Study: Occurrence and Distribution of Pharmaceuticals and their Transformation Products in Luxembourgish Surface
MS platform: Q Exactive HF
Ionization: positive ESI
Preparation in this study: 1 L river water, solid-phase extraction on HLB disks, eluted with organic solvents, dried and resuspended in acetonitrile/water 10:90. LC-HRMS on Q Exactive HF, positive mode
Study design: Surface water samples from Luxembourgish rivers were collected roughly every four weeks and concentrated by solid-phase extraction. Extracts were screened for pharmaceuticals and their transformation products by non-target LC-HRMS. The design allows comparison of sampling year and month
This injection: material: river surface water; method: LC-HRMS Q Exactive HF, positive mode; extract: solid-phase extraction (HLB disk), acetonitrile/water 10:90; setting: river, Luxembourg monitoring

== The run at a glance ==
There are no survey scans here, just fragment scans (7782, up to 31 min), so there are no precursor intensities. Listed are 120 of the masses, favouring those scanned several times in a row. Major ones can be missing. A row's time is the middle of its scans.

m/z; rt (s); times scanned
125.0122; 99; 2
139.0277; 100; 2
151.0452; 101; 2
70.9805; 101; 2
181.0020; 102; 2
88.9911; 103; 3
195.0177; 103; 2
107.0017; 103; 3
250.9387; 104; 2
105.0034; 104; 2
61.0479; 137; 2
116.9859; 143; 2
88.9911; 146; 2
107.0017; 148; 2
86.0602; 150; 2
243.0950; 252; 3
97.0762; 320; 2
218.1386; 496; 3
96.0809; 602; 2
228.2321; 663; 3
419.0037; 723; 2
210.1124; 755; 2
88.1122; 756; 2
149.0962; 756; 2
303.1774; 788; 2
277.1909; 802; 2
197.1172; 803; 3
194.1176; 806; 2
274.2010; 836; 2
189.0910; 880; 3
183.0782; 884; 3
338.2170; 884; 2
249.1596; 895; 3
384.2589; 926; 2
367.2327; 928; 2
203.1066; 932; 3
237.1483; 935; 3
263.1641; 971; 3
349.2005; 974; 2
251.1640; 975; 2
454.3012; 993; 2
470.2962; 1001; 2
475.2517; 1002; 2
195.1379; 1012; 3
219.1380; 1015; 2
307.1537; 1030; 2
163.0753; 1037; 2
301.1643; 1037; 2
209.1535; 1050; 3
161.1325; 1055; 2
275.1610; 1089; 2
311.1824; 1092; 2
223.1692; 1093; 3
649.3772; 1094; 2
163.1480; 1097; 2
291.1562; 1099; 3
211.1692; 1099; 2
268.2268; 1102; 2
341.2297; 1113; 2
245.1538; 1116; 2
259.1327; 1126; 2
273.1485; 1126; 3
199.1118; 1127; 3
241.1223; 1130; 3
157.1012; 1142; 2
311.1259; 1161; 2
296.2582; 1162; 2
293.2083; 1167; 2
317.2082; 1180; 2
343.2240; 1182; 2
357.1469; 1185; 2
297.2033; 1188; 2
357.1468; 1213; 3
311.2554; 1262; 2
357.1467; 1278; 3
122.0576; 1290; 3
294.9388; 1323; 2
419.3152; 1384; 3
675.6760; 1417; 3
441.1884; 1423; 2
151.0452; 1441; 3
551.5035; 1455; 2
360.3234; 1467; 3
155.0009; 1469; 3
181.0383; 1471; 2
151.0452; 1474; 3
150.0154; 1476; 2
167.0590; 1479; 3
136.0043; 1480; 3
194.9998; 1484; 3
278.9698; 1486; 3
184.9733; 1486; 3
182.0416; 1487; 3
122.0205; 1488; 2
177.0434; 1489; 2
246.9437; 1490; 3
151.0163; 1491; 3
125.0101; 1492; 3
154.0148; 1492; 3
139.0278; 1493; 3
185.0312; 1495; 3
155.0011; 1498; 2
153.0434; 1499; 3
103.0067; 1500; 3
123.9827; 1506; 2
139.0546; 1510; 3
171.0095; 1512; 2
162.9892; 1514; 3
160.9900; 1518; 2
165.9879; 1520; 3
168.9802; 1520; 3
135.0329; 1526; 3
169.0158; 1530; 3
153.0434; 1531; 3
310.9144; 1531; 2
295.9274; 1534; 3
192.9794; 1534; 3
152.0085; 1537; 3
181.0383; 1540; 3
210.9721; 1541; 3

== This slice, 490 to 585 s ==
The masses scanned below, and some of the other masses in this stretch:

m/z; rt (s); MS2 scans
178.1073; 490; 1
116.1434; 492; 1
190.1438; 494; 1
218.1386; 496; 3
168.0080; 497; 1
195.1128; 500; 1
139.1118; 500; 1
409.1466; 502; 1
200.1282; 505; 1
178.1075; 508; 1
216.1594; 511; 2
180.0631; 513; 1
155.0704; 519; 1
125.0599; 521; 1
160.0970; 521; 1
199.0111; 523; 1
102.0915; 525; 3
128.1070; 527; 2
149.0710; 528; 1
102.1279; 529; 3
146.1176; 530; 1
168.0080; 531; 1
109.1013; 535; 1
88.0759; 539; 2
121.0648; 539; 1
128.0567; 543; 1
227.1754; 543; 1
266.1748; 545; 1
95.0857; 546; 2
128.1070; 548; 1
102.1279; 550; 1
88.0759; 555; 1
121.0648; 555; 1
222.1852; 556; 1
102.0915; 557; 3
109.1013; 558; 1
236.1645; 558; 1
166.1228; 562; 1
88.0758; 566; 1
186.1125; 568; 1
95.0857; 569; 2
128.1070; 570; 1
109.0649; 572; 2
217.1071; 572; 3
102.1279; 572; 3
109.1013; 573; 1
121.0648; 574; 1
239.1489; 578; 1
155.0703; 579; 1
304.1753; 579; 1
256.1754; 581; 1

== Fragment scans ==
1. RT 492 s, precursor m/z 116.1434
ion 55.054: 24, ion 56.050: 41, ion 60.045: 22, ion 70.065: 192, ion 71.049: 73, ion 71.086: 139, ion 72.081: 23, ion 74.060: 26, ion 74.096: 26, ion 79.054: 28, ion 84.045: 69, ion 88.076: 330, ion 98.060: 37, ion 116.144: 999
Precursor loses C2H7N to 71.086. The ion is C7H18N+.

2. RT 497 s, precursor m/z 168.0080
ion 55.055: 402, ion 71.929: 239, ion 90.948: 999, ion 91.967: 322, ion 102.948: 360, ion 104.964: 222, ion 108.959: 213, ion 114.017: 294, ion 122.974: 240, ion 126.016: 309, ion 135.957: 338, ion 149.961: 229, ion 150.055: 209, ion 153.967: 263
Likely inorganic or metal-containing ion. Estimated probability 0.80.

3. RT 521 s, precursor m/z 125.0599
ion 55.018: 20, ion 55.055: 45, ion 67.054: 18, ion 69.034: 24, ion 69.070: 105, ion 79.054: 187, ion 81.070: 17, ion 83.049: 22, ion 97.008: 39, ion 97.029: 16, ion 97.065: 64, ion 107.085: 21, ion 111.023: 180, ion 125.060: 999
Fragment formulas: 97.065 C6H9O+, 83.049 C5H7O+, 79.054 C6H7+, 69.070 C5H9+, 69.034 C4H5O+, 55.055 C4H7+. The ion is C7H9O2+. Estimated probability 1.00.

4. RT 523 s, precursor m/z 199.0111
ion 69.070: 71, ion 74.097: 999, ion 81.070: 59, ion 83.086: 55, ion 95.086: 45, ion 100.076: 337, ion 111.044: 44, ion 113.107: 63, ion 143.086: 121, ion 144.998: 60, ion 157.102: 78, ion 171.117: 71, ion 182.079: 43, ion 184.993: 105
Formula: undetermined. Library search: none.

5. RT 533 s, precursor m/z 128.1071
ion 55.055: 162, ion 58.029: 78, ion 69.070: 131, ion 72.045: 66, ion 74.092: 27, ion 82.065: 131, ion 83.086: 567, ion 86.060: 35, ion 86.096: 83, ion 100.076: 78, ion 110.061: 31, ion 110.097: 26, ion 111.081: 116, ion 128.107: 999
Peaks explained: 83.086 C6H11+, 82.065 C5H8N+, 55.055 C4H7+. The ion is C7H14NO+. Estimated probability 1.00.

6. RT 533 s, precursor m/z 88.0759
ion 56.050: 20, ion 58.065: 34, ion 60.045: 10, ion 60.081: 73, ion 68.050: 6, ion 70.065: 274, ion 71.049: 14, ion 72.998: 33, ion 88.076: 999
Fragments: 70.065 C4H8N+, 60.081 C3H10N+, 58.065 C3H8N+. Likely formula C4H9NO ([M+H]+, ion C4H10NO+). Estimated probability 0.79.
Candidates for C4H9NO [M+H]+, with the chance of each:
2-methylazetidin-2-ol, CC1(O)CCN1 (0.04)
3-aminobut-3-en-2-ol, C=C(N)C(C)O (0.04)
1-imino-2-methylpropan-2-ol, CC(C)(O)C=N (0.03)
other (0.89)

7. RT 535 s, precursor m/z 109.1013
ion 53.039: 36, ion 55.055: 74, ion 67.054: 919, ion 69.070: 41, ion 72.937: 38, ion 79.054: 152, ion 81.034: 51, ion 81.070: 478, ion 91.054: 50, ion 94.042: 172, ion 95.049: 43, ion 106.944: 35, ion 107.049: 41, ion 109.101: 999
Fragments: 81.070 C6H9+, 79.054 C6H7+, 67.054 C5H7+. The ion is C8H13+. Estimated probability 1.00.

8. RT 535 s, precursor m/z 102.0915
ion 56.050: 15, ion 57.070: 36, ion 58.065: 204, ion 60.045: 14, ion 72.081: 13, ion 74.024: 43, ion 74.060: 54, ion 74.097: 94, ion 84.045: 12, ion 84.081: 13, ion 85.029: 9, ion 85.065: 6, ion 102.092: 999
The ion is C5H12NO+. Estimated probability 1.00.

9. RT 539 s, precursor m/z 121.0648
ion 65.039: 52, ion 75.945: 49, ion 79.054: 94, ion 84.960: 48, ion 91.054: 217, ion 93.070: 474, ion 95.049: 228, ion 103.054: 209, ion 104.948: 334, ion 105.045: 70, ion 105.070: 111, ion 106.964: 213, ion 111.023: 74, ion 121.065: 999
Assigned product ions: 103.054 C8H7+, 95.049 C6H7O+, 93.070 C7H9+, 91.054 C7H7+. The ion is C8H9O+. Estimated probability 1.00.

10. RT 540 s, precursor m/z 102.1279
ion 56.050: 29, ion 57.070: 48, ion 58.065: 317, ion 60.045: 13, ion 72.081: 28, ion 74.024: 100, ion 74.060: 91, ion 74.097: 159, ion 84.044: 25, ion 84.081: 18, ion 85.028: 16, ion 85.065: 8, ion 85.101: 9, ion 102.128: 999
Likely formula C6H15N ([M+H]+, ion C6H16N+). Estimated probability 0.97. Likely class: Organonitrogen compounds.
Candidates for C6H15N [M+H]+, with the chance of each:
Triethylamine, CCN(CC)CC (0.56)
hexylamine, CCCCCCN (0.04)
other (0.40)

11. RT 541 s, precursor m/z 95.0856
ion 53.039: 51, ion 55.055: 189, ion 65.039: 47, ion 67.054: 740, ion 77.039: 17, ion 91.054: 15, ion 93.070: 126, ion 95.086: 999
The ion is C7H11+. Estimated probability 1.00.

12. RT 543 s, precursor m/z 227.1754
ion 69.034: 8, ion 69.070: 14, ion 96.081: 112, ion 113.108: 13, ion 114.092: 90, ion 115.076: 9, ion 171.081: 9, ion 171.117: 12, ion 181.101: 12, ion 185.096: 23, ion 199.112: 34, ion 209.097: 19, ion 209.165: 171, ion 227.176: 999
The ion is C12H23N2O2+. Estimated probability 0.99.

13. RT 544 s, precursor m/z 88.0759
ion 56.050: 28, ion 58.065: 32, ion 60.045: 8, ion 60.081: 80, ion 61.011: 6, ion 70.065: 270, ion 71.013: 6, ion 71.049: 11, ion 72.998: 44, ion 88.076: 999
Likely formula C4H9NO ([M+H]+, ion C4H10NO+). Estimated probability 0.91.
Candidates for C4H9NO [M+H]+, with the chance of each:
3-iminobutan-2-ol, CC(=N)C(C)O (0.07)
4-iminobutan-2-ol, CC(O)CC=N (0.07)
4-iminobutan-1-ol, N=CCCCO (0.05)
other (0.81)

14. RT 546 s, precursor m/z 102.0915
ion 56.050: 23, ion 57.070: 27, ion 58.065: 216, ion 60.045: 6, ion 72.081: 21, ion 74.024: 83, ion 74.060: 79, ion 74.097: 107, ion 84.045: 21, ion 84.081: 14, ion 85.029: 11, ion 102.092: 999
The ion is C5H12NO+. Estimated probability 1.00.

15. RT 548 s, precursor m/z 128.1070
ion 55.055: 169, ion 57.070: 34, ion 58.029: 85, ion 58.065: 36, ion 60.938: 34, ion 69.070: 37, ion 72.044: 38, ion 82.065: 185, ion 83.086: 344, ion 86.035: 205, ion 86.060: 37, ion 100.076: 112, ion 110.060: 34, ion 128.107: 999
Fragment formulas: 83.086 C6H11+, 82.065 C5H8N+, 55.055 C4H7+. The ion is C7H14NO+. Estimated probability 0.99.

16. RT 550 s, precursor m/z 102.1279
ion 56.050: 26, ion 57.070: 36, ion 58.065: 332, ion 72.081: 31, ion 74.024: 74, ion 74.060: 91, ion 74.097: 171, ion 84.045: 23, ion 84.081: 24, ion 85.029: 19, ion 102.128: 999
Assigned product ions: 74.097 C4H12N+, 58.065 C3H8N+. Likely formula C6H15N ([M+H]+, ion C6H16N+). Estimated probability 0.97. Likely class: Organonitrogen compounds.
Candidates for C6H15N [M+H]+, with the chance of each:
Triethylamine, CCN(CC)CC (0.56)
hexylamine, CCCCCCN (0.04)
other (0.40)

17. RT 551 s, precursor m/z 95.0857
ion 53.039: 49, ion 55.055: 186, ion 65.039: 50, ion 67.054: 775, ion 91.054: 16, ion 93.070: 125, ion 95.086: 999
The ion is C7H11+. Estimated probability 1.00.

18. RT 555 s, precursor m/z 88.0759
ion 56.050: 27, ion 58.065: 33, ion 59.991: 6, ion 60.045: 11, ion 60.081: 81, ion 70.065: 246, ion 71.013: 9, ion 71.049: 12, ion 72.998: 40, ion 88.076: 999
Assigned product ions: 70.065 C4H8N+, 60.081 C3H10N+, 58.065 C3H8N+, 56.050 C3H6N+. Likely formula C4H9NO ([M+H]+, ion C4H10NO+). Estimated probability 1.00.
Candidates for C4H9NO [M+H]+, with the chance of each:
2-(1-Aziridinyl)ethanol, OCCN1CC1 (0.16)
butanal oxime, CCCC=NO (0.03)
N-propylformamide, CCCNC=O (0.03)
other (0.78)

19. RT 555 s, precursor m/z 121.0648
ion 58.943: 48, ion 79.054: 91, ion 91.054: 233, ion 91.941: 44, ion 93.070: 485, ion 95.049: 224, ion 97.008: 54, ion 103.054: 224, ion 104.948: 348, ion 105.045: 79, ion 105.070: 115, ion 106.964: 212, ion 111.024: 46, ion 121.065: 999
The ion is C8H9O+. Estimated probability 1.00.

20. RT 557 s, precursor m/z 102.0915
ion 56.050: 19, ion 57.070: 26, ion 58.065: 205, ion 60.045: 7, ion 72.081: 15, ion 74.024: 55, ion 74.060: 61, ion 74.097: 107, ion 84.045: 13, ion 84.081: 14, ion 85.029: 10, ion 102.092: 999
The ion is C5H12NO+. Estimated probability 1.00.

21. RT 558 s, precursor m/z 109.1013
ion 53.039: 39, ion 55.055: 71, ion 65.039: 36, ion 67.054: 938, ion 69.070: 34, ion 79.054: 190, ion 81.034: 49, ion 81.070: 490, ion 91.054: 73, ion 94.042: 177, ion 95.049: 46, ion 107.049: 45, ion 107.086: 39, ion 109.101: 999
The ion is C8H13+. Estimated probability 1.00.

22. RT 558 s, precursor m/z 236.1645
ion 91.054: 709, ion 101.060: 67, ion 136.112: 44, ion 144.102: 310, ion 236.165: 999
Likely formula C14H22NO2 ([M]+, ion C14H22NO2+). Estimated probability 0.72.
Candidates for C14H22NO2 [M]+, with the chance of each:
C[N+](C)(CCCCC(=O)O)Cc1ccccc1 (in silico) (0.17)
other (0.83)

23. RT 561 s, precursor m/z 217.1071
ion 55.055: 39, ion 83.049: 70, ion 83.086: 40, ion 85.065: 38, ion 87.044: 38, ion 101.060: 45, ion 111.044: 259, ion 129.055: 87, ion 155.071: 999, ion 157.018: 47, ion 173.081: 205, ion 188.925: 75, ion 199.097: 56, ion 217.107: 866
The ion is C10H17O5+. Estimated probability 0.99.

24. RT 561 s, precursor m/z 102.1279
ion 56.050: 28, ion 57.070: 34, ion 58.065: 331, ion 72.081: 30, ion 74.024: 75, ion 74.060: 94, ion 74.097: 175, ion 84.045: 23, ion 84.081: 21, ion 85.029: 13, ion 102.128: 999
Fragments: 74.097 C4H12N+, 72.081 C4H10N+, 58.065 C3H8N+, 57.070 C4H9+. Likely formula C6H15N ([M+H]+, ion C6H16N+). Estimated probability 0.97. Likely class: Organonitrogen compounds.
Candidates for C6H15N [M+H]+, with the chance of each:
Triethylamine, CCN(CC)CC (0.56)
hexylamine, CCCCCCN (0.04)
other (0.40)

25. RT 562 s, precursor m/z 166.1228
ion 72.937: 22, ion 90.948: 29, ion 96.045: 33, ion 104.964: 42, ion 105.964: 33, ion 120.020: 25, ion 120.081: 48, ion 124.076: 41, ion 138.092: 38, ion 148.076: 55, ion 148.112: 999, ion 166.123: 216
The ion is C10H16NO+. Estimated probability 1.00.

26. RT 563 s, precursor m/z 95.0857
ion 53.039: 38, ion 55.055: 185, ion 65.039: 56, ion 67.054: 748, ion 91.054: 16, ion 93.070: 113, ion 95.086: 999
Peaks explained: 67.054 C5H7+, 65.039 C5H5+, 55.055 C4H7+. The ion is C7H11+. Estimated probability 1.00.

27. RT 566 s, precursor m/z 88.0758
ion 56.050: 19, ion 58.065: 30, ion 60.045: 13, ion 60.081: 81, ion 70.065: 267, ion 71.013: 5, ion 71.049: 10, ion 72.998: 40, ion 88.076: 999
The ion is C4H10NO+. Estimated probability 0.91.

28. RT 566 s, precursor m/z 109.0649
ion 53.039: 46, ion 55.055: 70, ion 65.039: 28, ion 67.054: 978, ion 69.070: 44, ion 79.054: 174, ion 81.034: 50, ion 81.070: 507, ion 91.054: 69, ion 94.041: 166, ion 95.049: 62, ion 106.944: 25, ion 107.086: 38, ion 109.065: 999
The ion is C7H9O+. Estimated probability 1.00.

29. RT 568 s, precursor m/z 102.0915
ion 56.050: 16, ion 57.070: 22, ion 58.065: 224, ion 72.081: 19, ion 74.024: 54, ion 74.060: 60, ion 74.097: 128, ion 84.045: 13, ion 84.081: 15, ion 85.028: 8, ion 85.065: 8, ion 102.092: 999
The ion is C5H12NO+. Estimated probability 1.00.

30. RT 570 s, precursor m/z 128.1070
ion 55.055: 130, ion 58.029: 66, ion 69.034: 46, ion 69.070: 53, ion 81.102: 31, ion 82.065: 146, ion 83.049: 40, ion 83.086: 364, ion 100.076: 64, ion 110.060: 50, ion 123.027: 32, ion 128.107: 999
Fragment formulas: 83.086 C6H11+, 82.065 C5H8N+, 55.055 C4H7+. The ion is C7H14NO+. Estimated probability 1.00.
Candidates for C7H13NO [M+H]+, with the chance of each:
N-Cyclohexylformamide, O=CNC1CCCCC1 (0.21)
other (0.79)

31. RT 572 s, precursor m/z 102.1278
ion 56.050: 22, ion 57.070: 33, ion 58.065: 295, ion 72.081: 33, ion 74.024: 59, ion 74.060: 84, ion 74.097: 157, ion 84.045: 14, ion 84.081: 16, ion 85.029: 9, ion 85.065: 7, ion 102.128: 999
Likely formula C6H15N ([M+H]+, ion C6H16N+). Estimated probability 0.97. Likely class: Organonitrogen compounds.
Candidates for C6H15N [M+H]+, with the chance of each:
Triethylamine, CCN(CC)CC (0.56)
hexylamine, CCCCCCN (0.04)
other (0.40)

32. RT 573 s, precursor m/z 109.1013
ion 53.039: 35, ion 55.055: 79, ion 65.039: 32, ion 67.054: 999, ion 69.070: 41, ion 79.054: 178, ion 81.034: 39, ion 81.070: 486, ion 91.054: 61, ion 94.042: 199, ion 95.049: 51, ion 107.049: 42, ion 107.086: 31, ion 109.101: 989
The ion is C8H13+. Estimated probability 1.00.

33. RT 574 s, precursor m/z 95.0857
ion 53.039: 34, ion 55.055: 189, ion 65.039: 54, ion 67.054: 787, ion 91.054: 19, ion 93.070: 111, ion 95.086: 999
Assigned ions: 67.054 C5H7+, 65.039 C5H5+, 55.055 C4H7+. The ion is C7H11+. Estimated probability 1.00.
Candidates for C7H12O [M+H-H2O]+, with the chance of each:
2E,4Z-Heptadien-1-ol, CCC=CC=CCO (0.11)
other (0.89)

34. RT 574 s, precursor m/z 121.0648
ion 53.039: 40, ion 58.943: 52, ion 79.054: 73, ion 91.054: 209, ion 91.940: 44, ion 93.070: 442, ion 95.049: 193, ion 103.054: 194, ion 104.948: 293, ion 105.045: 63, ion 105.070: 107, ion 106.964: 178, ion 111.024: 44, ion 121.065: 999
The ion is C8H9O+. Estimated probability 1.00.

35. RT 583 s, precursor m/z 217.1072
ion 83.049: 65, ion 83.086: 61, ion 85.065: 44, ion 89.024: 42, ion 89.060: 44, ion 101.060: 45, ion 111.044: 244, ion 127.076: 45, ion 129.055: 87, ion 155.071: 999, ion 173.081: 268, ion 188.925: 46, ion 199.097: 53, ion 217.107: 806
Assigned ions: 173.081 C8H13O4+, 155.071 C8H11O3+, 129.055 C6H9O3+, 111.044 C6H7O2+. The ion is C10H17O5+. Estimated probability 0.99.

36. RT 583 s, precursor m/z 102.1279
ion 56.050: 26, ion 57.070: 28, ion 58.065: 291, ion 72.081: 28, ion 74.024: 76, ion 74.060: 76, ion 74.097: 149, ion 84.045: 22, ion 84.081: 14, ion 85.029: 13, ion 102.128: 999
Assigned product ions: 74.097 C4H12N+, 58.065 C3H8N+, 57.070 C4H9+. Likely formula C6H15N ([M+H]+, ion C6H16N+). Estimated probability 0.98. Likely class: Organonitrogen compounds.
Candidates for C6H15N [M+H]+, with the chance of each:
Triethylamine, CCN(CC)CC (0.56)
hexylamine, CCCCCCN (0.04)
other (0.40)

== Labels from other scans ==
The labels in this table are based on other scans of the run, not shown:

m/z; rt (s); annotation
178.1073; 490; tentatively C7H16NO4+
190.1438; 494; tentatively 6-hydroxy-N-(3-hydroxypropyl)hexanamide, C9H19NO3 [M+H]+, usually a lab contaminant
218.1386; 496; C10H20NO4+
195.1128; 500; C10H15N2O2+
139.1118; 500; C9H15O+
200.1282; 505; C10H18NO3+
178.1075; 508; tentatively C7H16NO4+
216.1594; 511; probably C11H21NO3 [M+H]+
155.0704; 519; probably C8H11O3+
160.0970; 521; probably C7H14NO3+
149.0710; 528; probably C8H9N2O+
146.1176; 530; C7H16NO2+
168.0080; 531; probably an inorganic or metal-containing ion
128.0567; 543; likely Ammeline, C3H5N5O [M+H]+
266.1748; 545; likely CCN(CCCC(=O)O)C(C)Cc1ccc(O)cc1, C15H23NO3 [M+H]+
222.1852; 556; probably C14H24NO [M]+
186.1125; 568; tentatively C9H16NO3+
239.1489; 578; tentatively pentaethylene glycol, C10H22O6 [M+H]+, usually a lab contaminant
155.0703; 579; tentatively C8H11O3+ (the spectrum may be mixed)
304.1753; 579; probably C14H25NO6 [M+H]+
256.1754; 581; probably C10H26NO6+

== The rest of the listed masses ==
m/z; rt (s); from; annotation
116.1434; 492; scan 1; probably C7H18N+
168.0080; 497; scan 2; probably an inorganic or metal-containing ion
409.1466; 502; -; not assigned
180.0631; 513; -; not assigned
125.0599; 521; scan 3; C7H9O2+
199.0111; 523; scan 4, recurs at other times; not assigned (perhaps background, or a peak's tail)
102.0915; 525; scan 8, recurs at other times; C5H12NO+ (perhaps background, or a peak's tail)
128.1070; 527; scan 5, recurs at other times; C7H14NO+ (perhaps background, or a peak's tail)
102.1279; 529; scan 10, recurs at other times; probably C6H15N [M+H]+ (perhaps background, or a peak's tail)
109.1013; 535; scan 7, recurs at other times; C8H13+ (perhaps background, or a peak's tail)
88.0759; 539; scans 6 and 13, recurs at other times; probably C4H9NO [M+H]+ (perhaps background, or a peak's tail)
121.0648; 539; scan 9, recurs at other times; C8H9O+ (perhaps background, or a peak's tail)
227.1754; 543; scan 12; C12H23N2O2+
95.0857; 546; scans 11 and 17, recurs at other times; C7H11+ (perhaps background, or a peak's tail)
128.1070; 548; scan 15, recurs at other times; C7H14NO+ (perhaps background, or a peak's tail)
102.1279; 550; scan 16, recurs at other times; probably C6H15N [M+H]+ (perhaps background, or a peak's tail)
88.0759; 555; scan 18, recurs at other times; probably C4H9NO [M+H]+ (perhaps background, or a peak's tail)
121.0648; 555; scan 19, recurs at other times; C8H9O+ (perhaps background, or a peak's tail)
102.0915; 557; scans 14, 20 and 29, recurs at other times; C5H12NO+ (perhaps background, or a peak's tail)
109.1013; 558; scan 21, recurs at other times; C8H13+ (perhaps background, or a peak's tail)
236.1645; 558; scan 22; probably C14H22NO2 [M]+
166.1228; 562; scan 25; C10H16NO+
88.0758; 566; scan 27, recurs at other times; C4H10NO+ (perhaps background, or a peak's tail)
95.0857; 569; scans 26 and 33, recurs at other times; C7H11+ (perhaps background, or a peak's tail)
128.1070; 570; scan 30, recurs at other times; C7H14NO+ (perhaps background, or a peak's tail)
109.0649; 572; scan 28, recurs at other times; C7H9O+ (perhaps background, or a peak's tail)
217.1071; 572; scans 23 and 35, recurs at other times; C10H17O5+ (perhaps background, or a peak's tail)
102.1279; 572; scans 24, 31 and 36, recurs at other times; probably C6H15N [M+H]+ (perhaps background, or a peak's tail)
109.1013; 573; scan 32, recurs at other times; C8H13+ (perhaps background, or a peak's tail)
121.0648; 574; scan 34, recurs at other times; C8H9O+ (perhaps background, or a peak's tail)